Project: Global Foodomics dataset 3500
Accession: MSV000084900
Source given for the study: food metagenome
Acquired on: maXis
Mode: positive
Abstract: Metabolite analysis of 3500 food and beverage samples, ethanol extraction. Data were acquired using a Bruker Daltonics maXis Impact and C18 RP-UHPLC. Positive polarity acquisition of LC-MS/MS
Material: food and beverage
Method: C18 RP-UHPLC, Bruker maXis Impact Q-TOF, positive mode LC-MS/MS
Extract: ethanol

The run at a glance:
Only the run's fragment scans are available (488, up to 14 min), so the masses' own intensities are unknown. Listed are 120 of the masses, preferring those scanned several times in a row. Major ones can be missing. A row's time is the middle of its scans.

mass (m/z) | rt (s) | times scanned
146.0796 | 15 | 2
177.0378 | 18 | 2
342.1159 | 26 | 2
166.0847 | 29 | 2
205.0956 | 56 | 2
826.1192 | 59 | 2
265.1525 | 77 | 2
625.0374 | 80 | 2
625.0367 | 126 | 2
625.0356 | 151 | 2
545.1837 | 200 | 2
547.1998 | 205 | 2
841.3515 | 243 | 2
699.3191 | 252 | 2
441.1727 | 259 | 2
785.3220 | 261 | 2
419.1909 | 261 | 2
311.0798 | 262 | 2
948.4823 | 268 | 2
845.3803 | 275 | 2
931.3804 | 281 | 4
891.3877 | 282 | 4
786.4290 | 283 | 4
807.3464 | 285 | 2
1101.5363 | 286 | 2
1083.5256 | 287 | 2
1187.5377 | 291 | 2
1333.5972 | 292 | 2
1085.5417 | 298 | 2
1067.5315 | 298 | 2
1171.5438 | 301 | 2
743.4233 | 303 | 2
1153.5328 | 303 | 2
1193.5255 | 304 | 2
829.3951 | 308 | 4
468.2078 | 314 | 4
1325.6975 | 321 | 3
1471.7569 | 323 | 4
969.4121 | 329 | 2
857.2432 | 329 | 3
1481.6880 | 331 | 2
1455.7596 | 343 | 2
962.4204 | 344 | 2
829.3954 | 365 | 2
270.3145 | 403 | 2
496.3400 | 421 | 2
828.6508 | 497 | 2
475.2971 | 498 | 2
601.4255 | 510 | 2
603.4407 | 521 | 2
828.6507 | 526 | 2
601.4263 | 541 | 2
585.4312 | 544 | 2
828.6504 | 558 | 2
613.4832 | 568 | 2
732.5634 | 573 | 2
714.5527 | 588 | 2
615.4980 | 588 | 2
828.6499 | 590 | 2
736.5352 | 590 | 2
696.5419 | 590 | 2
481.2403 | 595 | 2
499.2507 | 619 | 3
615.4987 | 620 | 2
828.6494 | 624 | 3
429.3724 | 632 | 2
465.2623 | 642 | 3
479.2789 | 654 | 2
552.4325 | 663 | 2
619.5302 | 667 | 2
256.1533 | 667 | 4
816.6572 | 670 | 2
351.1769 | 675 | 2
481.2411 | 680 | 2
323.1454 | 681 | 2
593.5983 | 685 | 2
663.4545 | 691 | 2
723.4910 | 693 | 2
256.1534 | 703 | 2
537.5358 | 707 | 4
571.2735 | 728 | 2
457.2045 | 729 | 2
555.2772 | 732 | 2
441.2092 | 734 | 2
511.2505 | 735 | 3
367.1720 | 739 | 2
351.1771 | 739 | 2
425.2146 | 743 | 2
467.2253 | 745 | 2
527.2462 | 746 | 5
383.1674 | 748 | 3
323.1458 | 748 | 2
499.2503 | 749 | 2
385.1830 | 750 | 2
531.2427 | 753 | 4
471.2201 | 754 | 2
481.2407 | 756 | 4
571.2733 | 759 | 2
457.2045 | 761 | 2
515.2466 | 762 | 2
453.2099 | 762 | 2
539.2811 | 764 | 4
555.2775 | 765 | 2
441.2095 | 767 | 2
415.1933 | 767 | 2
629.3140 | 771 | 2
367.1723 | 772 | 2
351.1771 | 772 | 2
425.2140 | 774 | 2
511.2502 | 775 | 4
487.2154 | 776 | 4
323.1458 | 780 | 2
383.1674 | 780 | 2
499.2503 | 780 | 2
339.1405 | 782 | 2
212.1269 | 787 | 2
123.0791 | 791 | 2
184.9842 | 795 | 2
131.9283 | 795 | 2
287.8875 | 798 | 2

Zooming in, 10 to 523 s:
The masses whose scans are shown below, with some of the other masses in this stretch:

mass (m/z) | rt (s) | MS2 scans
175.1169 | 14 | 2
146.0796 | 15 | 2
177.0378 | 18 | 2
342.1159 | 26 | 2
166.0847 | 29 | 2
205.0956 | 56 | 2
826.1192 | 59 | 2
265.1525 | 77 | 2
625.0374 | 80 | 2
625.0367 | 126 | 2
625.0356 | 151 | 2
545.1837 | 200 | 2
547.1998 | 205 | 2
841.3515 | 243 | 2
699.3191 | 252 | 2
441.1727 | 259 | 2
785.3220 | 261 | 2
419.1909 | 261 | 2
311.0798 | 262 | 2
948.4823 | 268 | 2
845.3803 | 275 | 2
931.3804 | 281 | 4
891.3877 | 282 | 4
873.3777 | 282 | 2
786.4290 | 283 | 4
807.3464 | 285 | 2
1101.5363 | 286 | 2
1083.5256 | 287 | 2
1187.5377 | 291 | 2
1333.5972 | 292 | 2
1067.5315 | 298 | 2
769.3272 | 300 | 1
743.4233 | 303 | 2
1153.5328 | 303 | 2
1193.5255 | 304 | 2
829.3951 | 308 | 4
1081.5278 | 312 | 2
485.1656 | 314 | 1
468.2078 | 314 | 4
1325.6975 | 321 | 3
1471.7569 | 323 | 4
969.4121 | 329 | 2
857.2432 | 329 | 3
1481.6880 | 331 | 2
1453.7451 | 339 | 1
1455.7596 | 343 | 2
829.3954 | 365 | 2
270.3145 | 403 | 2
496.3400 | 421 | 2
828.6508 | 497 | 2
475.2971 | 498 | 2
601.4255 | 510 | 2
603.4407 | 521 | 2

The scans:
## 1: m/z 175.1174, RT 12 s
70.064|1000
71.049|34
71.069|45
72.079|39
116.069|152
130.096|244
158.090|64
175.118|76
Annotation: Likely Arginine, NC(N)=NCCCC(N)C(=O)O (C6H14N4O2, [M+H]+). Likely class: Carboxylic acids and derivatives.
Peaks: 175.118 C6H15N4O2+ (precursor) | 158.090 C6H12N3O2+ | 130.096 C5H12N3O+ | 116.069 C5H10NO2+ (piece *CCCC(N)C(=O)O) | 70.064 C4H8N+
Structure candidates for C6H14N4O2 [M+H]+, most likely first: Arginine, NC(N)=NCCCC(N)C(=O)O, p=85% | none of these, p=15%

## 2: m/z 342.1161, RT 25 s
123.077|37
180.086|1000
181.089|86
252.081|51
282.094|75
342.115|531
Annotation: Tentative composition C15H20NO8+. A better scan would help confirm this.
Peaks: 342.115 C15H20NO8+ (precursor) | 282.094 C13H16NO6+ | 180.086 C6H14NO5+
Structure candidates for C15H19NO8 [M+H]+, most likely first: O=C(O)C(Cc1ccccc1)NCC(=O)C(O)C(O)C(O)C(=O)O, p=8% | O=C(O)C(Cc1ccccc1)NC(=O)C1OC(O)C(O)C(O)C1O (in silico), p=7% | none of these, p=85%

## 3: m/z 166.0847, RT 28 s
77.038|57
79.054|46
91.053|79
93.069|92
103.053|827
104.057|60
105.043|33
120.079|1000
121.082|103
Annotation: Likely formula C9H11NO2 ([M+H]+, ion C9H12NO2+).
Peaks: 120.079 C8H10N+ | 103.053 C8H7+ | 93.069 C7H9+ | 91.053 C7H7+ | 79.054 C6H7+ | 77.038 C6H5+
Structure candidates for C9H11NO2 [M+H]+, most likely first: Phenylalanine, NC(Cc1ccccc1)C(=O)O, p=30% | none of these, p=70%

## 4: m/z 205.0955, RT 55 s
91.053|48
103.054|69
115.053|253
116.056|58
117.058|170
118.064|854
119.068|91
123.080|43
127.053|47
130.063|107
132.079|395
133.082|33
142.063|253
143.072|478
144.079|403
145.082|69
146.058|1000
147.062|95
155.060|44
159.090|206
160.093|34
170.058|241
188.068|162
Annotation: Likely Tryptophan, NC(Cc1c[nH]c2ccccc12)C(=O)O (C11H12N2O2, [M+H]+). Likely class: Indoles and derivatives.
Peaks: 188.068 C11H10NO2+ | 170.058 C11H8NO+ | 159.090 C10H11N2+ tryptophan immonium | 155.060 C10H7N2+ | 146.058 C9H8NO+ | 144.079 C10H10N+ | 142.063 C10H8N+ | 132.079 C9H10N+ (piece *Cc1c[nH]c2ccccc12) | 130.063 C9H8N+ indolylmethyl (quinolinium) | 127.053 C10H7+ | 123.080 C8H11O+ | 118.064 C8H8N+ (piece *c1c[nH]c2ccccc12) | 115.053 C9H7+ | 103.054 C8H7+ | 91.053 C7H7+
Structure candidates for C11H12N2O2 [M+H]+, most likely first: Tryptophan, NC(Cc1c[nH]c2ccccc12)C(=O)O, p=72% | none of these, p=28%

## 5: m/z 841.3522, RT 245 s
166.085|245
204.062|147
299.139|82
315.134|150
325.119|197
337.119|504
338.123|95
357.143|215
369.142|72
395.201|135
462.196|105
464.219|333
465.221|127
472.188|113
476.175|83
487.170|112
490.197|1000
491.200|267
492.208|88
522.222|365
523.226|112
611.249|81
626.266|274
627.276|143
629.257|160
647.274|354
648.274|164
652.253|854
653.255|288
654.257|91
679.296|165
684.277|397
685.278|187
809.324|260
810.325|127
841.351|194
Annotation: Tentatively COC(=O)C1C(=O)c2c([nH]c(Cc3[nH]c(C=O)c(C)c3CCOC3OC(CO)C(O)C(O)C3O)c2C)C1c1[nH]c(CC2NC(=O)C(C(O)CO)=C2C)c(C)c1CCC(=O)O or a related isomer (C41H52N4O15, [M+H]+). Likely class: Tetrapyrroles and derivatives.
Peaks: 841.351 C41H53N4O15+ (precursor) | 809.324 C40H49N4O14+ | 166.085 C9H12NO2+

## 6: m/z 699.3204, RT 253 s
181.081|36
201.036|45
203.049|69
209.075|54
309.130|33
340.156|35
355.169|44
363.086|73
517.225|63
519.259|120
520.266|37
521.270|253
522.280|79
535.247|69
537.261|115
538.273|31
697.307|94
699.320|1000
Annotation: Likely formula C32H52O15 ([M+Na]+, ion C32H52NaO15+). A better scan would help confirm this.
Peaks: 699.320 C32H52NaO15+ (precursor) | 537.261 C26H42NaO10+ | 535.247 C26H40NaO10+ | 519.259 C21H43O14+

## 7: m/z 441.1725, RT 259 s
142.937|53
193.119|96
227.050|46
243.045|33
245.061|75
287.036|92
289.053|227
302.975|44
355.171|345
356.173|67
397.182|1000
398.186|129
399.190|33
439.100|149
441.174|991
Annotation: Likely formula C19H30O10 ([M+Na]+, ion C19H30NaO10+).
Peaks: 441.174 C19H30NaO10+ (precursor) | 397.182 C18H30NaO8+ | 227.050 C8H12NaO6+

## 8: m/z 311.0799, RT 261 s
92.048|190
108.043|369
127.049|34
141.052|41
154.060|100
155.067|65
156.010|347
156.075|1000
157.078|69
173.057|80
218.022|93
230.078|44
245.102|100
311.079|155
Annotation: [M+H]+ of C12H14N4O4S; best candidate, uncertain: Sulfadimethoxine, COc1cc(NS(=O)(=O)c2ccc(N)cc2)nc(OC)n1. Likely class: Benzene and substituted derivatives. A better scan would help confirm this.
Peaks: 311.079 C12H15N4O4S+ (precursor) | 245.102 C12H13N4O2+ | 218.022 C6H8N3O4S+ | 156.075 C6H10N3O2+ | 156.010 C6H6NO2S+ | 154.060 C6H8N3O2+ | 108.043 C6H6NO+ | 92.048 C6H6N+
Structure candidates for C12H14N4O4S [M+H]+, most likely first: Sulfadimethoxine, COc1cc(NS(=O)(=O)c2ccc(N)cc2)nc(OC)n1, p=69% | Sulfadoxine, COc1ncnc(NS(=O)(=O)c2ccc(N)cc2)c1OC, p=7% | sulphamoprine, COc1cc(OC)nc(NS(=O)(=O)c2ccc(N)cc2)n1, p=5% | none of these, p=19%

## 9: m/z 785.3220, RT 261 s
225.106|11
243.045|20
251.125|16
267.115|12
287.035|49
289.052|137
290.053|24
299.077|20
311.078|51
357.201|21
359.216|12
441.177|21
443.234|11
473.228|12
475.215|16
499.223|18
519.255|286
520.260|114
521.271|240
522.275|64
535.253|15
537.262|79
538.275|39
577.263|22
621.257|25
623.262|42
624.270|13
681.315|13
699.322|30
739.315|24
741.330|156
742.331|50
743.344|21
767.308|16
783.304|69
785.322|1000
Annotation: Likely formula C35H54O18 ([M+Na]+, ion C35H54NaO18+). Likely class: Prenol lipids.
Peaks: 767.308 C35H52NaO17+ | 741.330 C34H54NaO16+ | 739.315 C34H52NaO16+ | 699.322 C34H51O15+ | 499.223 C26H36NaO8+

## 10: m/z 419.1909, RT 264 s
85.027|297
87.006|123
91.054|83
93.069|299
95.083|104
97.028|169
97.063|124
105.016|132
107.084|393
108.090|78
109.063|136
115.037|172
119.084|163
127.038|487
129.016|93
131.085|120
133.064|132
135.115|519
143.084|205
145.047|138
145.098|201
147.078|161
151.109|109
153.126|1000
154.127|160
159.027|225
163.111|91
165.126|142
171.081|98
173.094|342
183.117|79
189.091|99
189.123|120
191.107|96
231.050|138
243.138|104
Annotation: Appears at about the same time as scan 7, and together they fit one molecule, C19H30O10, as [M+Na]+ there and [M+H]+ here. The ion is then C19H31O10+.
Peaks: 243.138 C16H19O2+ | 231.050 C9H11O7+ | 191.107 C12H15O2+ | 189.123 C13H17O+ | 189.091 C12H13O2+ | 183.117 C14H15+ | 173.094 C12H13O+ | 165.126 C11H17O+ | 163.111 C11H15O+ | 159.027 C6H7O5+ | 153.126 C10H17O+ | 151.109 C10H15O+ | 147.078 C10H11O+ | 145.098 C11H13+ | 145.047 C6H9O4+ | 143.084 C11H11+ | 135.115 C10H15+ | 133.064 C9H9O+ | 131.085 C10H11+ | 129.016 C5H5O4+ | 127.038 C6H7O3+ | 119.084 C9H11+ | 115.037 C5H7O3+ | 109.063 C7H9O+ | 107.084 C8H11+ | 105.016 C3H5O4+ | 97.063 C6H9O+ | 97.028 C5H5O2+ | 95.083 C7H11+ | 93.069 C7H9+ | 91.054 C7H7+ | 87.006 C3H3O3+ | 85.027 C4H5O2+
Structure candidates for C19H30O10 [M+H]+, most likely first: CC(C)C1=CC(OC2OC(COC(=O)CC(=O)O)C(O)C(O)C2O)C(C)(O)CC1, p=13% | CC(C)C1=C(OC2OC(COC(=O)CC(=O)O)C(O)C(O)C2O)CC(C)(O)CC1, p=5% | none of these, p=82%

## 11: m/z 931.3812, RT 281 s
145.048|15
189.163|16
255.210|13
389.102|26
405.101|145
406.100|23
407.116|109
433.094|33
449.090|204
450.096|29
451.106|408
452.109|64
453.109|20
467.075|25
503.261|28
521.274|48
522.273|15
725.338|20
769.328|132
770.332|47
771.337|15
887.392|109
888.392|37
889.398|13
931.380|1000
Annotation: Tentative composition C41H64NaO22+.

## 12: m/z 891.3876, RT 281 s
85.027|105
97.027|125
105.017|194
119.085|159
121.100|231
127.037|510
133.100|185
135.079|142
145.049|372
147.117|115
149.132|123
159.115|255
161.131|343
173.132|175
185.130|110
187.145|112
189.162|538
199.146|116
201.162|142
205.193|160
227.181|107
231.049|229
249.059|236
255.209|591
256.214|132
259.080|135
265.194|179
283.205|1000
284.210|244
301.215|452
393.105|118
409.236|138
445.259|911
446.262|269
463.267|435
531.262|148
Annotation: Tentatively C=C1CC23CCC4C(C)(C(=O)OC5OC(COC(=O)CC(=O)O)C(O)C(O)C5O)CCCC4(C)C2CCC1(OC1OC(CO)C(O)C(O)C1OC1OC(CO)C(O)C(O)C1O)C3 or a related isomer (C41H62O21, [M+H]+). Likely class: Prenol lipids.
Peaks: 531.262 C22H43O14+ | 463.267 C26H39O7+ | 393.105 C26H17O4+ | 301.215 C20H29O2+ | 283.205 C20H27O+ | 265.194 C20H25+ | 259.080 C11H15O7+ | 255.209 C19H27+ | 249.059 C9H13O8+ | 231.049 C9H11O7+ | 205.193 C15H25+ | 201.162 C15H21+ | 199.146 C15H19+ | 189.162 C14H21+ | 187.145 C14H19+ | 185.130 C14H17+ | 173.132 C13H17+ | 161.131 C12H17+ | 159.115 C12H15+ | 149.132 C11H17+ | 145.049 C6H9O4+ | 135.079 C9H11O+ | 133.100 C10H13+ | 127.037 C6H7O3+ | 121.100 C9H13+ | 119.085 C9H11+ | 105.017 C3H5O4+ | 97.027 C5H5O2+ | 85.027 C4H5O2+
Structure candidates for C41H62O21 [M+H]+, most likely first: C=C1CC23CCC4C(C)(C(=O)OC5OC(COC(=O)CC(=O)O)C(O)C(O)C5O)CCCC4(C)C2CCC1(OC1OC(CO)C(O)C(O)C1OC1OC(CO)C(O)C(O)C1O)C3, p=18% | C=C1CC23CCC4C(C)(C(=O)OC5OC(CO)C(O)C(O)C5O)CCCC4(C)C2CCC1(OC1OC(CO)C(O)C(O)C1OC1OC(COC(=O)CC(=O)O)C(O)C(O)C1O)C3, p=8% | none of these, p=74%

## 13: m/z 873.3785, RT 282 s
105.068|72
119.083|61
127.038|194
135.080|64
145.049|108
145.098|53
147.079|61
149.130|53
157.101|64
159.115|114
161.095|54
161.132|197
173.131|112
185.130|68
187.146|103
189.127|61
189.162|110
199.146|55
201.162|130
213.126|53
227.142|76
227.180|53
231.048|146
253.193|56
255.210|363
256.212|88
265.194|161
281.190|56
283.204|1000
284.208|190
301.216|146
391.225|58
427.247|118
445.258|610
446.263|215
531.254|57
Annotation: Elutes with scan 12, and together they fit one molecule, C41H62O21, as [M+H]+ there and [M+H-H2O]+ here. The ion is then C41H61O20+.
Peaks: 301.216 C20H29O2+ | 283.204 C20H27O+ | 265.194 C20H25+ | 255.210 C19H27+ | 253.193 C19H25+ | 231.048 C9H11O7+ | 227.180 C17H23+ | 227.142 C16H19O+ | 213.126 C15H17O+ | 201.162 C15H21+ | 199.146 C15H19+ | 189.162 C14H21+ | 189.127 C13H17O+ | 187.146 C14H19+ | 185.130 C14H17+ | 173.131 C13H17+ | 161.132 C12H17+ | 161.095 C11H13O+ | 159.115 C12H15+ | 157.101 C12H13+ | 149.130 C11H17+ | 147.079 C10H11O+ | 145.098 C11H13+ | 145.049 C6H9O4+ | 135.080 C9H11O+ | 127.038 C6H7O3+ | 119.083 C9H11+ | 105.068 C8H9+

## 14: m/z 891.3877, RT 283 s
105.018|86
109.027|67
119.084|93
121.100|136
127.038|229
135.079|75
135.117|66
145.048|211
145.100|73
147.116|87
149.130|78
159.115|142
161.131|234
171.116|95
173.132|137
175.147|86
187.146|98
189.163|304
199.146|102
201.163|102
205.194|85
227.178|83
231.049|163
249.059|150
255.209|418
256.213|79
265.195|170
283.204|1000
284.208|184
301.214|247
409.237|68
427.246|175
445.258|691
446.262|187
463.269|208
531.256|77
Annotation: Tentatively C=C1CC23CCC4C(C)(C(=O)OC5OC(COC(=O)CC(=O)O)C(O)C(O)C5O)CCCC4(C)C2CCC1(OC1OC(CO)C(O)C(O)C1OC1OC(CO)C(O)C(O)C1O)C3 or a related isomer (C41H62O21, [M+H]+). Likely class: Prenol lipids.
Peaks: 463.269 C26H39O7+ | 301.214 C20H29O2+ | 283.204 C20H27O+ | 265.195 C20H25+ | 255.209 C19H27+ | 249.059 C9H13O8+ | 231.049 C9H11O7+ | 227.178 C17H23+ | 205.194 C15H25+ | 201.163 C15H21+ | 199.146 C15H19+ | 189.163 C14H21+ | 187.146 C14H19+ | 175.147 C13H19+ | 173.132 C13H17+ | 171.116 C13H15+ | 161.131 C12H17+ | 159.115 C12H15+ | 149.130 C11H17+ | 147.116 C11H15+ | 145.100 C11H13+ | 145.048 C6H9O4+ | 135.117 C10H15+ | 135.079 C9H11O+ | 127.038 C6H7O3+ | 121.100 C9H13+ | 119.084 C9H11+ | 109.027 C6H5O2+ | 105.018 C3H5O4+
Structure candidates for C41H62O21 [M+H]+, most likely first: C=C1CC23CCC4C(C)(C(=O)OC5OC(COC(=O)CC(=O)O)C(O)C(O)C5O)CCCC4(C)C2CCC1(OC1OC(CO)C(O)C(O)C1OC1OC(CO)C(O)C(O)C1O)C3, p=18% | C=C1CC23CCC4C(C)(C(=O)OC5OC(CO)C(O)C(O)C5O)CCCC4(C)C2CCC1(OC1OC(CO)C(O)C(O)C1OC1OC(COC(=O)CC(=O)O)C(O)C(O)C1O)C3, p=8% | none of these, p=74%

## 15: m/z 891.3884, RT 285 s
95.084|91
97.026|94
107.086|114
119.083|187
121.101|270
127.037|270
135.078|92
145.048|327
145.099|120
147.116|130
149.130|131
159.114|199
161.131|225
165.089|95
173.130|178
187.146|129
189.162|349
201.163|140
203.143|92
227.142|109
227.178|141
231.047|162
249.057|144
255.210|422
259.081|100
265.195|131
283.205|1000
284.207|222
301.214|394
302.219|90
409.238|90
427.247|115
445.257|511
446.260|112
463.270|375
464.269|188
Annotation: Tentatively C=C1CC23CCC4C(C)(C(=O)OC5OC(COC(=O)CC(=O)O)C(O)C(O)C5O)CCCC4(C)C2CCC1(OC1OC(CO)C(O)C(O)C1OC1OC(CO)C(O)C(O)C1O)C3 or a related isomer (C41H62O21, [M+H]+). Likely class: Prenol lipids.
Peaks: 409.238 C19H37O9+ | 301.214 C20H29O2+ | 283.205 C20H27O+ | 265.195 C20H25+ | 259.081 C11H15O7+ | 255.210 C19H27+ | 249.057 C9H13O8+ | 231.047 C9H11O7+ | 227.178 C17H23+ | 227.142 C16H19O+ | 201.163 C15H21+ | 189.162 C14H21+ | 187.146 C14H19+ | 173.130 C13H17+ | 165.089 C10H13O2+ | 161.131 C12H17+ | 159.114 C12H15+ | 149.130 C11H17+ | 147.116 C11H15+ | 145.099 C11H13+ | 145.048 C6H9O4+ | 135.078 C9H11O+ | 127.037 C6H7O3+ | 121.101 C9H13+ | 119.083 C9H11+ | 107.086 C8H11+ | 97.026 C5H5O2+ | 95.084 C7H11+
Structure candidates for C41H62O21 [M+H]+, most likely first: C=C1CC23CCC4C(C)(C(=O)OC5OC(COC(=O)CC(=O)O)C(O)C(O)C5O)CCCC4(C)C2CCC1(OC1OC(CO)C(O)C(O)C1OC1OC(CO)C(O)C(O)C1O)C3, p=18% | C=C1CC23CCC4C(C)(C(=O)OC5OC(CO)C(O)C(O)C5O)CCCC4(C)C2CCC1(OC1OC(CO)C(O)C(O)C1OC1OC(COC(=O)CC(=O)O)C(O)C(O)C1O)C3, p=8% | none of these, p=74%

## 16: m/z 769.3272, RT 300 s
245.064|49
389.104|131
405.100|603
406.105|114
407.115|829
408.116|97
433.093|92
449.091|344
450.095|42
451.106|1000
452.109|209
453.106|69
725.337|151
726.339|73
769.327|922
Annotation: Likely formula C35H54O17 ([M+Na]+, ion C35H54NaO17+).
Peaks: 453.106 C13H25O17+ | 245.064 C10H13O7+

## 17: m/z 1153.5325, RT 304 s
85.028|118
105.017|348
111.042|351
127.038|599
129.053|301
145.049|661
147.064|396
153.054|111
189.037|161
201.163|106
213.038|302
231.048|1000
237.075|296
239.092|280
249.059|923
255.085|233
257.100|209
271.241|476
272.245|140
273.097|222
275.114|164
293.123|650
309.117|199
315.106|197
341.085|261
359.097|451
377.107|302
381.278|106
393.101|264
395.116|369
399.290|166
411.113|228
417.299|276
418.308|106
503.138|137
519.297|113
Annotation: Tentative composition C53H85O27+. Likely class: Prenol lipids.
Peaks: 417.299 C26H41O4+ | 395.116 C15H23O12+ | 393.101 C15H21O12+ | 377.107 C15H21O11+ | 359.097 C15H19O10+ | 341.085 C15H17O9+ | 315.106 C14H19O8+ | 309.117 C12H21O9+ | 293.123 C12H21O8+ | 273.097 C12H17O7+ | 271.241 C20H31+ | 257.100 C12H17O6+ | 255.085 C12H15O6+ | 249.059 C9H13O8+ | 239.092 C12H15O5+ | 237.075 C12H13O5+ | 231.048 C9H11O7+ | 213.038 C9H9O6+ | 201.163 C15H21+ | 189.037 C7H9O6+ | 153.054 C8H9O3+ | 147.064 C6H11O4+ | 145.049 C6H9O4+ | 129.053 C6H9O3+ | 127.038 C6H7O3+ | 111.042 C6H7O2+ | 105.017 C3H5O4+ | 85.028 C4H5O2+

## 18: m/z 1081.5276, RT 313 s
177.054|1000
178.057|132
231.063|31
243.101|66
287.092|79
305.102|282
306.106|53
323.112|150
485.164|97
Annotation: Likely formula C52H82O22 ([M+Na]+, ion C52H82NaO22+). Another ion of the same compound would help confirm this.
Peaks: 323.112 C16H19O7+ | 243.101 C15H15O3+ | 177.054 C10H9O3+

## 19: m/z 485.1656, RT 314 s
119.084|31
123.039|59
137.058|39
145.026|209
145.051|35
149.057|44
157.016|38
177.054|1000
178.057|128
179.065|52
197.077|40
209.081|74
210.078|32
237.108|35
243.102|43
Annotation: The ion is C22H29O12+. A better scan would help confirm this.
Peaks: 177.054 C10H9O3+ | 149.057 C9H9O2+ | 145.026 C9H5O2+

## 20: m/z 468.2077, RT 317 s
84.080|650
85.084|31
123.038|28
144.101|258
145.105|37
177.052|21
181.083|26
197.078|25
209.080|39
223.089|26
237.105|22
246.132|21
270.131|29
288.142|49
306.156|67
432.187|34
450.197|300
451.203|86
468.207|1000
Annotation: Tentative composition C19H34NO12+.
Peaks: 468.207 C19H34NO12+ (precursor) | 450.197 C19H32NO11+ | 432.187 C19H30NO10+ | 288.142 C13H22NO6+ | 270.131 C13H20NO5+ | 144.101 C7H14NO2+ | 84.080 C5H10N+

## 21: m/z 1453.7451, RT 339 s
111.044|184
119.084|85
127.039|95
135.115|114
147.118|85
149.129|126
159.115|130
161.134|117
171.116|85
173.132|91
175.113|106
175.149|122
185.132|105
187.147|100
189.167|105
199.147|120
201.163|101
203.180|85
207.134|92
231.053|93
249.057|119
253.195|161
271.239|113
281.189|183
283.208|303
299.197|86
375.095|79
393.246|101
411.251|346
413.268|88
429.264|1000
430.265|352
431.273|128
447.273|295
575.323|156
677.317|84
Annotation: Tentative composition C71H114NaO29+. Another ion of the same compound would help confirm this.
Peaks: 447.273 C26H39O6+ | 429.264 C19H41O10+ | 393.246 C19H37O8+ | 281.189 C20H25O+ | 253.195 C19H25+ | 203.180 C15H23+ | 201.163 C15H21+ | 199.147 C15H19+ | 187.147 C14H19+ | 185.132 C14H17+ | 173.132 C13H17+ | 171.116 C13H15+ | 159.115 C12H15+ | 127.039 C6H7O3+ | 111.044 C6H7O2+

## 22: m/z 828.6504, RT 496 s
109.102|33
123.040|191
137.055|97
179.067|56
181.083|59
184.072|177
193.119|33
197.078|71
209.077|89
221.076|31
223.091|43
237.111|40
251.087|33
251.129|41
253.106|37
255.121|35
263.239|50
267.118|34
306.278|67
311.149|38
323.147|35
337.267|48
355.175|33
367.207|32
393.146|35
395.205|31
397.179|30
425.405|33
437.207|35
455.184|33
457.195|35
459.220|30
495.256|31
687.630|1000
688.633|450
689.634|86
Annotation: Tentative composition C47H91NO8P+. A better scan would help confirm this.
Peaks: 687.630 C42H88O4P+ | 337.267 C21H37O3+ | 306.278 C20H36NO+ | 197.078 C10H13O4+ | 179.067 C10H11O3+

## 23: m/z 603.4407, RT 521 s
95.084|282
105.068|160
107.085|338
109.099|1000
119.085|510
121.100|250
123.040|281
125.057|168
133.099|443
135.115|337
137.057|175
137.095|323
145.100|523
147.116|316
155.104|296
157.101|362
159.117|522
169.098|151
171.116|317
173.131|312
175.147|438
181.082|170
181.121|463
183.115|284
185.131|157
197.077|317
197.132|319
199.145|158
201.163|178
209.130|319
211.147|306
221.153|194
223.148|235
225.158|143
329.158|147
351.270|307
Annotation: Tentative composition C40H59O4+. Likely class: Prenol lipids.
Peaks: 223.148 C17H19+ | 221.153 C14H21O2+ | 211.147 C16H19+ | 209.130 C16H17+ | 201.163 C15H21+ | 199.145 C15H19+ | 197.132 C15H17+ | 197.077 C10H13O4+ | 185.131 C14H17+ | 183.115 C14H15+ | 181.121 C11H17O2+ | 175.147 C13H19+ | 173.131 C13H17+ | 171.116 C13H15+ | 169.098 C13H13+ | 159.117 C12H15+ | 157.101 C12H13+ | 155.104 C9H15O2+ | 147.116 C11H15+ | 145.100 C11H13+ | 137.095 C9H13O+ | 137.057 C8H9O2+ | 135.115 C10H15+ | 133.099 C10H13+ | 125.057 C7H9O2+ | 121.100 C9H13+ | 119.085 C9H11+ | 109.099 C8H13+ | 107.085 C8H11+ | 105.068 C8H9+ | 95.084 C7H11+

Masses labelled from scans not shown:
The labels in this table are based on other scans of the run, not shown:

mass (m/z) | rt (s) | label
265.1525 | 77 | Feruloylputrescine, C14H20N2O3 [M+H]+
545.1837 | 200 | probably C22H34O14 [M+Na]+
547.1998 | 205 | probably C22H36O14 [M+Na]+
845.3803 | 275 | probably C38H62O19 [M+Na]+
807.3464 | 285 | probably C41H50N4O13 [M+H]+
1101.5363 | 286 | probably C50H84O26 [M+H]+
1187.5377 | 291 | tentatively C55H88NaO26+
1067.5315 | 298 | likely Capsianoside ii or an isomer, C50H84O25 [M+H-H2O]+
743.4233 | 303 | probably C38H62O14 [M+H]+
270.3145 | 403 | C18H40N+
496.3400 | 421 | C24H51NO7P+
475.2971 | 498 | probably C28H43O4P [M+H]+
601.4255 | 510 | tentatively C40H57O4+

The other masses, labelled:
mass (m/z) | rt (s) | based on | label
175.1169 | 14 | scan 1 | likely Arginine, C6H14N4O2 [M+H]+
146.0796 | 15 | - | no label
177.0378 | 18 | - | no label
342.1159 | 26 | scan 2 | tentatively C15H20NO8+
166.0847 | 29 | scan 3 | probably C9H11NO2 [M+H]+
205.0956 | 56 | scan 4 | likely Tryptophan, C11H12N2O2 [M+H]+
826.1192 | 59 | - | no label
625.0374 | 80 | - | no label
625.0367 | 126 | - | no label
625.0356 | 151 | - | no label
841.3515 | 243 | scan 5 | tentatively COC(=O)C1C(=O)c2c([nH]c(Cc3[nH]c(C=O)c(C)c3CCOC3OC(CO)C(O)C(O)C3O)c2C)C1c1[nH]c(CC2NC(=O)C(C(O)CO)=C2C)c(C)c1CCC(=O)O or an isomer, C41H52N4O15 [M+H]+
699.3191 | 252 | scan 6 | probably C32H52O15 [M+Na]+
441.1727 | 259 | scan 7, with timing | probably [M+Na]+ of the molecule that gives 419.1909 (C19H30O10)
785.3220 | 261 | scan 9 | probably C35H54O18 [M+Na]+
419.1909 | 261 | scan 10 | probably C19H30O10 [M+H]+
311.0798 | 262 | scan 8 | tentatively Sulfadimethoxine, C12H14N4O4S [M+H]+, often an added standard
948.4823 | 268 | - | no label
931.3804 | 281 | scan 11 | tentatively C41H64NaO22+
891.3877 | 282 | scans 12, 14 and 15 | tentatively C=C1CC23CCC4C(C)(C(=O)OC5OC(COC(=O)CC(=O)O)C(O)C(O)C5O)CCCC4(C)C2CCC1(OC1OC(CO)C(O)C(O)C1OC1OC(CO)C(O)C(O)C1O)C3 or an isomer, C41H62O21 [M+H]+
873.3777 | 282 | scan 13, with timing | probably [M+H-H2O]+ of the molecule that gives 891.3877 (C41H62O21)
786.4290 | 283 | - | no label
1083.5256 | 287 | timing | probably [M+H-H2O]+ of the molecule that gives 1101.5363 (C50H84O26)
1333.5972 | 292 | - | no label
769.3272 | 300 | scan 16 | probably C35H54O17 [M+Na]+
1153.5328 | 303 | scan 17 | tentatively C53H85O27+
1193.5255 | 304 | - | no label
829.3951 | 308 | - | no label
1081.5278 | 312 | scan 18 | probably C52H82O22 [M+Na]+
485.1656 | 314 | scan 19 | probably C22H29O12+
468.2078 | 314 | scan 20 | tentatively C19H34NO12+
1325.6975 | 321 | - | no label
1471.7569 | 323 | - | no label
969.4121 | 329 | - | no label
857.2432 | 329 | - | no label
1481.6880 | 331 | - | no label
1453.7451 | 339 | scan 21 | tentatively C71H114NaO29+
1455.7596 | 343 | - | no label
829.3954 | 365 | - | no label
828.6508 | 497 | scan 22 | tentatively C47H91NO8P+
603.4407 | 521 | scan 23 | tentatively C40H59O4+

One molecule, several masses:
- At 261 s, 2 masses probably come from one molecule, C19H30O10: 419.1909 [M+H]+ and 441.1727 [M+Na]+.
- At 282 s, 2 masses probably come from one molecule, tentatively C=C1CC23CCC4C(C)(C(=O)OC5OC(COC(=O)CC(=O)O)C(O)C(O)C5O)CCCC4(C)C2CCC1(OC1OC(CO)C(O)C(O)C1OC1OC(CO)C(O)C(O)C1O)C3 or an isomer (C41H62O21): 891.3877 [M+H]+ and 873.3777 [M+H-H2O]+.
- At 286 s, 2 masses probably come from one molecule, C50H84O26: 1101.5363 [M+H]+ and 1083.5256 [M+H-H2O]+.